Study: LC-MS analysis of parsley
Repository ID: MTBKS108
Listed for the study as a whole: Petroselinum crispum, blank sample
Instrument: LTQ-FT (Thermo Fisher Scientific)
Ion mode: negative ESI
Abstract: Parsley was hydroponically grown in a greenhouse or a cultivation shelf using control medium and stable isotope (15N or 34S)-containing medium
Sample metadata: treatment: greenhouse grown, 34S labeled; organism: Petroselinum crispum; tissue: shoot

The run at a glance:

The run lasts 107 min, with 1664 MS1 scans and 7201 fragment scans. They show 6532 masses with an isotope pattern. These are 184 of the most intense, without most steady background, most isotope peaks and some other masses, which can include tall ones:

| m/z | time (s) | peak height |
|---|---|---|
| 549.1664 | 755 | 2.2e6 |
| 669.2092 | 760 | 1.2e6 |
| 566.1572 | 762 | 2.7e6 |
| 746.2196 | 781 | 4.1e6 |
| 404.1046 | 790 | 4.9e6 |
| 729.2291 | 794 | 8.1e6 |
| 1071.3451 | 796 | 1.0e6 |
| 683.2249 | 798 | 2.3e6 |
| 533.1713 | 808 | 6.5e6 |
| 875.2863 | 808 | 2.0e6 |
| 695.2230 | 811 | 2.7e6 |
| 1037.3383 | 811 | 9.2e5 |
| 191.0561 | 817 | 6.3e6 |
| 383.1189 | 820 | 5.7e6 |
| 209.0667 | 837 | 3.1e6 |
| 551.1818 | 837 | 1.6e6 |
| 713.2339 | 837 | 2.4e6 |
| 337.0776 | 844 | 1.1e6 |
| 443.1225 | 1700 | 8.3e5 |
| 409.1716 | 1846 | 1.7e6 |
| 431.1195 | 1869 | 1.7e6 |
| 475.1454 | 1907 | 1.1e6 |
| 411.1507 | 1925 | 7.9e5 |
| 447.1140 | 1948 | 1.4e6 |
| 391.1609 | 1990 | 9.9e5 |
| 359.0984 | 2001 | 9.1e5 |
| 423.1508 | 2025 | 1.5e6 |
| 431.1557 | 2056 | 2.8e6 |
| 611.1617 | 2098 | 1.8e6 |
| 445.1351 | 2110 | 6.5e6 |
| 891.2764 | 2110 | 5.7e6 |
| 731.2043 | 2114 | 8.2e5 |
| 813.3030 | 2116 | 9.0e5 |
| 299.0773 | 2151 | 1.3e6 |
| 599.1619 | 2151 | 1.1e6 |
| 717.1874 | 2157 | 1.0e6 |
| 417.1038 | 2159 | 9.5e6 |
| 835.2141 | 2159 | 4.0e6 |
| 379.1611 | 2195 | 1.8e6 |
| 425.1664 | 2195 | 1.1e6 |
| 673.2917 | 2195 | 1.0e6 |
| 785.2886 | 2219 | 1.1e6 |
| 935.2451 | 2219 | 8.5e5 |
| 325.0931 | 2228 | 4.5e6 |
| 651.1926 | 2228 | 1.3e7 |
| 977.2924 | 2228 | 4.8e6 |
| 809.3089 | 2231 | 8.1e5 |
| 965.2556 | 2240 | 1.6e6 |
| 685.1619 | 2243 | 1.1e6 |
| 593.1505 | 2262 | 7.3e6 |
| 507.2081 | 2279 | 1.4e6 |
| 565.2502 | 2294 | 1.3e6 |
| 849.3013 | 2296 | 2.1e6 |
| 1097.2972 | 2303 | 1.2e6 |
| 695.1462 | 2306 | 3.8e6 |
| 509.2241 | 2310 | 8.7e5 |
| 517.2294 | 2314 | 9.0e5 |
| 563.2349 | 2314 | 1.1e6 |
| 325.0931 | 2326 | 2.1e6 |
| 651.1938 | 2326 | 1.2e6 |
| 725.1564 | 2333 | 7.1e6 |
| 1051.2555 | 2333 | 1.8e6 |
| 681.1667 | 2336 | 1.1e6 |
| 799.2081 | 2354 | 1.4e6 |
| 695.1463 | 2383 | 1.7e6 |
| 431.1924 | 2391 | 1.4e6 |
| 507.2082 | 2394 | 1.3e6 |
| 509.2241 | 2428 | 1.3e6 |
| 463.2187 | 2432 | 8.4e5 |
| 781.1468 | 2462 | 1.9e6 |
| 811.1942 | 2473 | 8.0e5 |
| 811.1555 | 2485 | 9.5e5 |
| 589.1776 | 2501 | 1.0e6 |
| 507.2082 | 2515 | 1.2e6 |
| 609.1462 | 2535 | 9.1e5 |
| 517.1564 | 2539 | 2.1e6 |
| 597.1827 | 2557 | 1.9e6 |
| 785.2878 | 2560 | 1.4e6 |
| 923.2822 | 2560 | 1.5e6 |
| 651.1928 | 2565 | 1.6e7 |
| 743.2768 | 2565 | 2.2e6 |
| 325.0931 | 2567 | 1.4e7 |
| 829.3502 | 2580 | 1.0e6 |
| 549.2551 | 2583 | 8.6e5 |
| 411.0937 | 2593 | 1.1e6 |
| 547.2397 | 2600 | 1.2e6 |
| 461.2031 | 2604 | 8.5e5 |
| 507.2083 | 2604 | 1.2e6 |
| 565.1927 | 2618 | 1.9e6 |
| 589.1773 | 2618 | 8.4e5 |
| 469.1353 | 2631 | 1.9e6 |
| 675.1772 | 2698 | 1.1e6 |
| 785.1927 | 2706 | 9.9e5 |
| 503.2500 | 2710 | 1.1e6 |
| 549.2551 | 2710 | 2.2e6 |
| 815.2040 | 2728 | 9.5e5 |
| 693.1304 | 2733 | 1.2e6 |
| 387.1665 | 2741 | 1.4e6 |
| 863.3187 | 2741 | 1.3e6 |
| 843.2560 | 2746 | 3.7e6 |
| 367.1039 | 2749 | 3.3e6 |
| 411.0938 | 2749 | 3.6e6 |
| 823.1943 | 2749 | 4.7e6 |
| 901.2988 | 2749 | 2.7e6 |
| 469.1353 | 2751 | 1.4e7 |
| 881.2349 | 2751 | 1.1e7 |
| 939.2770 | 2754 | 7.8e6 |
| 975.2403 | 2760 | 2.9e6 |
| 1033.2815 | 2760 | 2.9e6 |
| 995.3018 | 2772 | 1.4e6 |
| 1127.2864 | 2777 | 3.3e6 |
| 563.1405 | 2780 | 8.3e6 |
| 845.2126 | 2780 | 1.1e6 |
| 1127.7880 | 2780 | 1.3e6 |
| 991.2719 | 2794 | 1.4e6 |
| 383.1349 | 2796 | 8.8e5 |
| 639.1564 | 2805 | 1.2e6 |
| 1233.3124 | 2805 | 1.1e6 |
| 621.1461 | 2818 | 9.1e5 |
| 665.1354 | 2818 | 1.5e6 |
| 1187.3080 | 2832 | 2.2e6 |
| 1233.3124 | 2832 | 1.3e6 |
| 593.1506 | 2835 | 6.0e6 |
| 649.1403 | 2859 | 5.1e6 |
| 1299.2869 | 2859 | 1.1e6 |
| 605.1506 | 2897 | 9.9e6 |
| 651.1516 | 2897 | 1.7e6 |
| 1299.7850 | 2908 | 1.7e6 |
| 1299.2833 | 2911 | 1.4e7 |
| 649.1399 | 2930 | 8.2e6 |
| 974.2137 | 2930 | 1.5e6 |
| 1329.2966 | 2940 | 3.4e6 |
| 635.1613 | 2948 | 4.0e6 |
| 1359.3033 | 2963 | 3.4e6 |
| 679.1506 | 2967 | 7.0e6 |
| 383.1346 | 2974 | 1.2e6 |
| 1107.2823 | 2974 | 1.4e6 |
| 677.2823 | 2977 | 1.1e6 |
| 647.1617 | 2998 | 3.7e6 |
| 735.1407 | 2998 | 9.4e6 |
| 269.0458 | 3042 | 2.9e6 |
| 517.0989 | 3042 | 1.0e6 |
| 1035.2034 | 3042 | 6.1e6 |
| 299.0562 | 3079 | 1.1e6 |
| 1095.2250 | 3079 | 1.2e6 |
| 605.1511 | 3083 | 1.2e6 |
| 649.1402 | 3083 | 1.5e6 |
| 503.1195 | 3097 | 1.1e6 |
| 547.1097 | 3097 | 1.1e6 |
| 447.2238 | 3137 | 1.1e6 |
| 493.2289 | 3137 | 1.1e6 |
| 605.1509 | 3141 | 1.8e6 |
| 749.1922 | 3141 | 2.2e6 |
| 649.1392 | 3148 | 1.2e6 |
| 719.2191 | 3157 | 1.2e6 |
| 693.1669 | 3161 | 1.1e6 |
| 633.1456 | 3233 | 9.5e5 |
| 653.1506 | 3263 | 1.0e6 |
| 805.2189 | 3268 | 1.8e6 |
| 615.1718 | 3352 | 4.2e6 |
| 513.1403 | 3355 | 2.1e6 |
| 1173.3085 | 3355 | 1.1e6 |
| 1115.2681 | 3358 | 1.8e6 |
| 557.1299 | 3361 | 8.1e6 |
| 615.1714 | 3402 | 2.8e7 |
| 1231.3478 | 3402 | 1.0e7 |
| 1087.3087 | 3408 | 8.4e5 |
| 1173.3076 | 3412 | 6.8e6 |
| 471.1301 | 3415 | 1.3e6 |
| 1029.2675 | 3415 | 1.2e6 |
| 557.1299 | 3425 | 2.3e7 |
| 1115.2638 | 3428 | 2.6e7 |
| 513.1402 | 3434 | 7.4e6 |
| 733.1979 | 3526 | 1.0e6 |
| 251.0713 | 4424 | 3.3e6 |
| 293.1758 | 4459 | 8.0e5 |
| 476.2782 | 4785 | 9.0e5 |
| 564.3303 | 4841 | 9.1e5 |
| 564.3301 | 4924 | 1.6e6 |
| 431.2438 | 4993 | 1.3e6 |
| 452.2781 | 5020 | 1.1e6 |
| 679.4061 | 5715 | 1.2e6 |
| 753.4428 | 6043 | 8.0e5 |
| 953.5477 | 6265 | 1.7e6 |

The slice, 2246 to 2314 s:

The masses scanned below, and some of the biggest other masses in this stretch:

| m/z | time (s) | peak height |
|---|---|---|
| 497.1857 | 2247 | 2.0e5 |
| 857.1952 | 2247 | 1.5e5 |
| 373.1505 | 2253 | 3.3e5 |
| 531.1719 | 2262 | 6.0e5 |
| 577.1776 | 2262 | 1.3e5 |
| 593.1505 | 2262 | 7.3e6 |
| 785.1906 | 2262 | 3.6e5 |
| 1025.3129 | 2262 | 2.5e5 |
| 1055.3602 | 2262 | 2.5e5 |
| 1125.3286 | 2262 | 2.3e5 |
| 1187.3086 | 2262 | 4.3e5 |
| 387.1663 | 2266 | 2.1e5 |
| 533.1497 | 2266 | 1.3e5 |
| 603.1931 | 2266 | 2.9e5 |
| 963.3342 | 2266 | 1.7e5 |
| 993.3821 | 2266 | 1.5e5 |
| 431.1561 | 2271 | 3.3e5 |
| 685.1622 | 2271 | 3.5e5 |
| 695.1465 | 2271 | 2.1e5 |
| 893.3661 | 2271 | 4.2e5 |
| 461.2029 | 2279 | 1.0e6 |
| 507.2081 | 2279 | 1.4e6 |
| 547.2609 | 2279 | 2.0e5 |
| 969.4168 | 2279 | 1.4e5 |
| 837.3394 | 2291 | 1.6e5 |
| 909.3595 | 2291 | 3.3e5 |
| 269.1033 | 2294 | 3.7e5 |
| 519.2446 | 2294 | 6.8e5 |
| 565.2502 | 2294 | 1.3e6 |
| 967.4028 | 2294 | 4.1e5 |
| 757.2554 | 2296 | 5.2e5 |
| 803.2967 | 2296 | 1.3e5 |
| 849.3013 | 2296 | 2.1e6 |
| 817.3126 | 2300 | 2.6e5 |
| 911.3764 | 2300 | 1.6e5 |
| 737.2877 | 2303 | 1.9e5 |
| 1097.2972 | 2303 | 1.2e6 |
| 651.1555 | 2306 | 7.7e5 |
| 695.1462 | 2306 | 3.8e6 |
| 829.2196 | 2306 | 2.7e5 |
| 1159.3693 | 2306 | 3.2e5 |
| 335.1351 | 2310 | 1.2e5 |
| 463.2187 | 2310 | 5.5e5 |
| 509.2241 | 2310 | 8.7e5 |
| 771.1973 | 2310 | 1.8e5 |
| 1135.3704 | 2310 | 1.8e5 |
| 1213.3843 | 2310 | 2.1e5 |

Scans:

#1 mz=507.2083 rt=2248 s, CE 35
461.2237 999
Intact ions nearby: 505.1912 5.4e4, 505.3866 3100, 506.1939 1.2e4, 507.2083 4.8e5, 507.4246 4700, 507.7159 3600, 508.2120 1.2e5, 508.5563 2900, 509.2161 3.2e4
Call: Ion formula C22H35O13-; adduct and structure open. A better scan would help confirm this. Some main peaks are unassigned, so the spectrum may be mixed.

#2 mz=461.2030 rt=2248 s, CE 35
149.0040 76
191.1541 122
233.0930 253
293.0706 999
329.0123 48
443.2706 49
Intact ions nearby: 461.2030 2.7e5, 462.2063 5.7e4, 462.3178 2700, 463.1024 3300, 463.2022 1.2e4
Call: Ion formula C21H33O11-; adduct and structure open. A better scan would help confirm this. Some main peaks are unassigned, so the spectrum may be mixed.

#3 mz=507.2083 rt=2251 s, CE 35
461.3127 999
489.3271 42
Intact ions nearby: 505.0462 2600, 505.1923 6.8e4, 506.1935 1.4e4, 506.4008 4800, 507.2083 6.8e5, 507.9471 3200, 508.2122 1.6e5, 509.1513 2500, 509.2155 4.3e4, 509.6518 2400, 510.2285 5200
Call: Ion formula C22H35O13-; adduct and structure open. A better scan would help confirm this. Some main peaks are unassigned, so the spectrum may be mixed.

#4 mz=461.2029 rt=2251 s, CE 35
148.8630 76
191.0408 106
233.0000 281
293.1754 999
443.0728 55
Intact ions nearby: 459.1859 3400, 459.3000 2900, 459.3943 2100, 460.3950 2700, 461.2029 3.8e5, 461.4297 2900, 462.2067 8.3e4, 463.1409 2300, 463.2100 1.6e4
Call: Ion formula C21H33O11-; adduct and structure open. A better scan would help confirm this. Estimated probability 0.94.
Peak assignments:
  293.1754 C17H25O4-

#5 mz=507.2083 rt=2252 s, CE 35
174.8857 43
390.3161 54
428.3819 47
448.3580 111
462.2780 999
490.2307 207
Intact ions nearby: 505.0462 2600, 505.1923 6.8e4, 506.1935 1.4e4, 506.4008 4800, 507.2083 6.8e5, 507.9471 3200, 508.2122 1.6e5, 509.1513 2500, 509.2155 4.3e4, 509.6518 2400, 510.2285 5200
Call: Tentative composition C22H35O13-. Some main peaks are unassigned, so the spectrum may be mixed.

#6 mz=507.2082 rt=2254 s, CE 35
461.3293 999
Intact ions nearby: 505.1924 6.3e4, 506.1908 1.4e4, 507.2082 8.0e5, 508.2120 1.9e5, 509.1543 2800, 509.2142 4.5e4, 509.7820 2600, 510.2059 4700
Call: Tentative composition C22H35O13-. This ion alone may not settle the call. Some main peaks are unassigned, so the spectrum may be mixed.

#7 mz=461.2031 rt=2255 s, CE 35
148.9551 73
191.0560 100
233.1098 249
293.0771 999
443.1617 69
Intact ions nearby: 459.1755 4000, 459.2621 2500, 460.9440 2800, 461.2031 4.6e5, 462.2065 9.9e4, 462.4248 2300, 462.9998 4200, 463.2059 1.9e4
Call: Ion formula C21H33O11-; adduct and structure open. A better scan would help confirm this. Some main peaks are unassigned, so the spectrum may be mixed.

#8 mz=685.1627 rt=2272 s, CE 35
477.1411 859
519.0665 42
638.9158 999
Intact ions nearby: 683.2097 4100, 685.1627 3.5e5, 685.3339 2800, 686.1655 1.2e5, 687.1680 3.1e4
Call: Tentative composition C29H33O19-. Some main peaks are unassigned, so the spectrum may be mixed.

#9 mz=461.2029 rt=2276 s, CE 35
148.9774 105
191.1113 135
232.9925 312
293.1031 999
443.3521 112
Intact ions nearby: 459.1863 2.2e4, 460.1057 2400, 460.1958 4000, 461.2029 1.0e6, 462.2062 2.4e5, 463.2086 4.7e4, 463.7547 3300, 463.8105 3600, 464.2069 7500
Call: Tentative composition C21H33O11-. This ion alone may not settle the call. Some main peaks are unassigned, so the spectrum may be mixed.

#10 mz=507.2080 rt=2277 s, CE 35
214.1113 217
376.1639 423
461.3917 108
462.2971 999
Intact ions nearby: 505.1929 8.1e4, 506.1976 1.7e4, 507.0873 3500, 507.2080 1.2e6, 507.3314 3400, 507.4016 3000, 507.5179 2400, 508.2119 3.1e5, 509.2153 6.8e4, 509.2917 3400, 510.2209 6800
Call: Ion formula C22H35O13-; adduct and structure open. A better scan would help confirm this. Some main peaks are unassigned, so the spectrum may be mixed.

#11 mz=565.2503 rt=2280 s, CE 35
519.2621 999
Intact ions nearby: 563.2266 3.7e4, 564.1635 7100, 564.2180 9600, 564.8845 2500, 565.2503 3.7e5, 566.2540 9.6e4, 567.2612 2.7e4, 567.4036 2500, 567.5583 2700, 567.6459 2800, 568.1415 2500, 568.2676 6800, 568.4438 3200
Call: Candidate ion formulas, none certain: C33H36F3N2OS-, score 0.48. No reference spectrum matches.

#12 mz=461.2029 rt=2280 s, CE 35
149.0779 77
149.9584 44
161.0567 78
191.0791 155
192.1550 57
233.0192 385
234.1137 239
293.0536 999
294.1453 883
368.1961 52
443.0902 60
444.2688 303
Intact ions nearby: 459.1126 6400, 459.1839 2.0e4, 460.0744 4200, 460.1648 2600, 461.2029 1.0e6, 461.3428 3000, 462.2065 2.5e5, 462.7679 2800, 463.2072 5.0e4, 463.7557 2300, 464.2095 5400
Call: Tentative composition C21H33O11-. This ion alone may not settle the call.

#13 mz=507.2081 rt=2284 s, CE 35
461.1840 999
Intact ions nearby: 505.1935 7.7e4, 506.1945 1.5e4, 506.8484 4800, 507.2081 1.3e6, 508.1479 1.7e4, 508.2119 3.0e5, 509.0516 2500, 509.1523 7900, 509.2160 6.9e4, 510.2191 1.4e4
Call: Ion formula C22H35O13-; adduct and structure open. A better scan would help confirm this. Some main peaks are unassigned, so the spectrum may be mixed.

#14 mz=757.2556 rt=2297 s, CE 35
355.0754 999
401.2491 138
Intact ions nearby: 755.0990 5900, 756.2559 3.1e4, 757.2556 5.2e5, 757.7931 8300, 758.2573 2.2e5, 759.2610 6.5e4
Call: Tentative composition C34H45O19-. A better scan would help confirm this. Estimated probability 0.84.
Peak assignments:
  401.2491 C28H33O2-

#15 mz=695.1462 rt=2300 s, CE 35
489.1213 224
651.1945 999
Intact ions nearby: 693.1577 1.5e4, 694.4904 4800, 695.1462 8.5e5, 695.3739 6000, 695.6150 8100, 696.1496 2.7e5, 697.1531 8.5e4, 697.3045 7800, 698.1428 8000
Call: Tentative composition C30H31O19-. A better scan would help confirm this. Some main peaks are unassigned, so the spectrum may be mixed.

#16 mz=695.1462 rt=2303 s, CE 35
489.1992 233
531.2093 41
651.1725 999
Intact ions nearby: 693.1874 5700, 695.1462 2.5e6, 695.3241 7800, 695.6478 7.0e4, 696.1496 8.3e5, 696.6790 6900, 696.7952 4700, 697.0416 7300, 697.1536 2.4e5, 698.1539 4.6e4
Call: Tentative composition C30H31O19-. A better scan would help confirm this. Some main peaks are unassigned, so the spectrum may be mixed.

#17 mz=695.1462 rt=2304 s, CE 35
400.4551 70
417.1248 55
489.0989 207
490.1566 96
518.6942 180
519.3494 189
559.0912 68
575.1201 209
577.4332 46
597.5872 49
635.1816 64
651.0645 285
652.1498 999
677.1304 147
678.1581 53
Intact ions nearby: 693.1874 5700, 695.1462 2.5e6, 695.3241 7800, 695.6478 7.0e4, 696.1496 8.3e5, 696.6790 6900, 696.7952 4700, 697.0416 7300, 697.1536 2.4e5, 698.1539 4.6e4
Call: Tentative composition C30H31O19-. A better scan would help confirm this. Some main peaks are unassigned, so the spectrum may be mixed.

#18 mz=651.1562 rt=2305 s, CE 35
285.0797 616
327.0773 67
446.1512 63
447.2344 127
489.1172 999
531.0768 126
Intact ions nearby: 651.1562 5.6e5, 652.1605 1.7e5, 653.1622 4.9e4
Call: Tentative composition C29H31O17-. Estimated probability 0.65.
Peak assignments:
  531.0768 C24H19O14-
  489.1172 C27H21O9-

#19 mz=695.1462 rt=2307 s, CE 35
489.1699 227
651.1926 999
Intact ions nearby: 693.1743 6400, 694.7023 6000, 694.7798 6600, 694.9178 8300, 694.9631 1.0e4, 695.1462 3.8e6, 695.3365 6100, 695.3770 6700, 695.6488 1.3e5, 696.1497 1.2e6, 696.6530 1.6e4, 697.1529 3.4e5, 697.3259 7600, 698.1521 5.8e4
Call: Tentative composition C30H31O19-. A better scan would help confirm this. Some main peaks are unassigned, so the spectrum may be mixed.

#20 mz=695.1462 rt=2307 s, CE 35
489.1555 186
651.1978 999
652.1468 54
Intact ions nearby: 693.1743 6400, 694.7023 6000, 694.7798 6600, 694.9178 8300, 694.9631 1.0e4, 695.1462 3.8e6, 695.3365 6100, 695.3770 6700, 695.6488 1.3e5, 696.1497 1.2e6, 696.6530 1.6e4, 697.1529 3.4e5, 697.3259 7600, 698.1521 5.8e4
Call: Tentative composition C30H31O19-. A better scan would help confirm this. Some main peaks are unassigned, so the spectrum may be mixed.

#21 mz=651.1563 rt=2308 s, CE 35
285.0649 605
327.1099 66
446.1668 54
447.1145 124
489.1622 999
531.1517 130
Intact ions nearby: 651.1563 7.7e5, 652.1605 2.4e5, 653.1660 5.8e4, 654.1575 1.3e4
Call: Tentative composition C29H31O17-.

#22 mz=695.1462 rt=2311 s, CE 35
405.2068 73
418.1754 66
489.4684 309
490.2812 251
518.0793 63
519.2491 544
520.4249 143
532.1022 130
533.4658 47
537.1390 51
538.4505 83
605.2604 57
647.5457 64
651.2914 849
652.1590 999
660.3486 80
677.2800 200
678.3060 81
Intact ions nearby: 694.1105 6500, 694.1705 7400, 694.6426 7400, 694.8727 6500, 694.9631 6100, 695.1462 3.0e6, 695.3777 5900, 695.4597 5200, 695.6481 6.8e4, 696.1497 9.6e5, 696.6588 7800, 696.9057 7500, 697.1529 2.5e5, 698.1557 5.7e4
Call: Tentative composition C30H31O19-. Some main peaks are unassigned, so the spectrum may be mixed.

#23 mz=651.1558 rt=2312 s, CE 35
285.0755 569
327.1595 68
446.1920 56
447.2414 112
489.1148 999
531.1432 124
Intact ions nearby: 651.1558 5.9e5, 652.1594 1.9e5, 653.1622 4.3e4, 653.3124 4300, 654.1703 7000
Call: Tentative composition C29H31O17-. A better scan would help confirm this.

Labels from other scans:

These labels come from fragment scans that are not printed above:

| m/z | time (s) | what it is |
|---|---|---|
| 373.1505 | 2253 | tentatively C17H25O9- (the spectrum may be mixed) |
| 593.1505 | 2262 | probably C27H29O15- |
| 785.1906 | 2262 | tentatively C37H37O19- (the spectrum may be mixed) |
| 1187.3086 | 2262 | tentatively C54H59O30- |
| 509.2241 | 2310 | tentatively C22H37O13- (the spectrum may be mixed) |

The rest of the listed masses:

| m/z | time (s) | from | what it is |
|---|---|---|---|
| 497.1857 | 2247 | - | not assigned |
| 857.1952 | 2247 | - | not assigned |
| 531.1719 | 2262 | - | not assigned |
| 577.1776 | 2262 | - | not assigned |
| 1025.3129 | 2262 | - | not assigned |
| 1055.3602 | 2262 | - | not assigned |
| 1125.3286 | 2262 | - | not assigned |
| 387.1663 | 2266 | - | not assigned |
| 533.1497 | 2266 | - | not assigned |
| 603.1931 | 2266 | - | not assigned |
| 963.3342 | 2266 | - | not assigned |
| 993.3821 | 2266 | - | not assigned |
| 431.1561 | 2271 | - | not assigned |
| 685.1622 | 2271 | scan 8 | tentatively C29H33O19- (the spectrum may be mixed) |
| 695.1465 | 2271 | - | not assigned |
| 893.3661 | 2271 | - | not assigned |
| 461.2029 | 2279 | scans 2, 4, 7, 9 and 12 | probably C21H33O11- (the spectrum may be mixed) |
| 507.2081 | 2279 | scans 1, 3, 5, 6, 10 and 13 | probably C22H35O13- (the spectrum may be mixed) |
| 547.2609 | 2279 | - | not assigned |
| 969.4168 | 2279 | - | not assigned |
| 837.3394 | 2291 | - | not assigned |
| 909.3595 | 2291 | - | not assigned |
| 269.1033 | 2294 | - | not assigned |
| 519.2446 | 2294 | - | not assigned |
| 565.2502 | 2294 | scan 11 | not assigned |
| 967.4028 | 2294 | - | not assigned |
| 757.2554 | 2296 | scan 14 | tentatively C34H45O19- |
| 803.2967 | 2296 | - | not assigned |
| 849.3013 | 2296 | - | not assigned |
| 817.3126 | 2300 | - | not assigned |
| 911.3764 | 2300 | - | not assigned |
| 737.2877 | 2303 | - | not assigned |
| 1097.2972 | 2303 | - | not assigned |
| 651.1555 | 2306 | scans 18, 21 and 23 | tentatively C29H31O17- |
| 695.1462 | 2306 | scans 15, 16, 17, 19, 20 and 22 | tentatively C30H31O19- (the spectrum may be mixed) |
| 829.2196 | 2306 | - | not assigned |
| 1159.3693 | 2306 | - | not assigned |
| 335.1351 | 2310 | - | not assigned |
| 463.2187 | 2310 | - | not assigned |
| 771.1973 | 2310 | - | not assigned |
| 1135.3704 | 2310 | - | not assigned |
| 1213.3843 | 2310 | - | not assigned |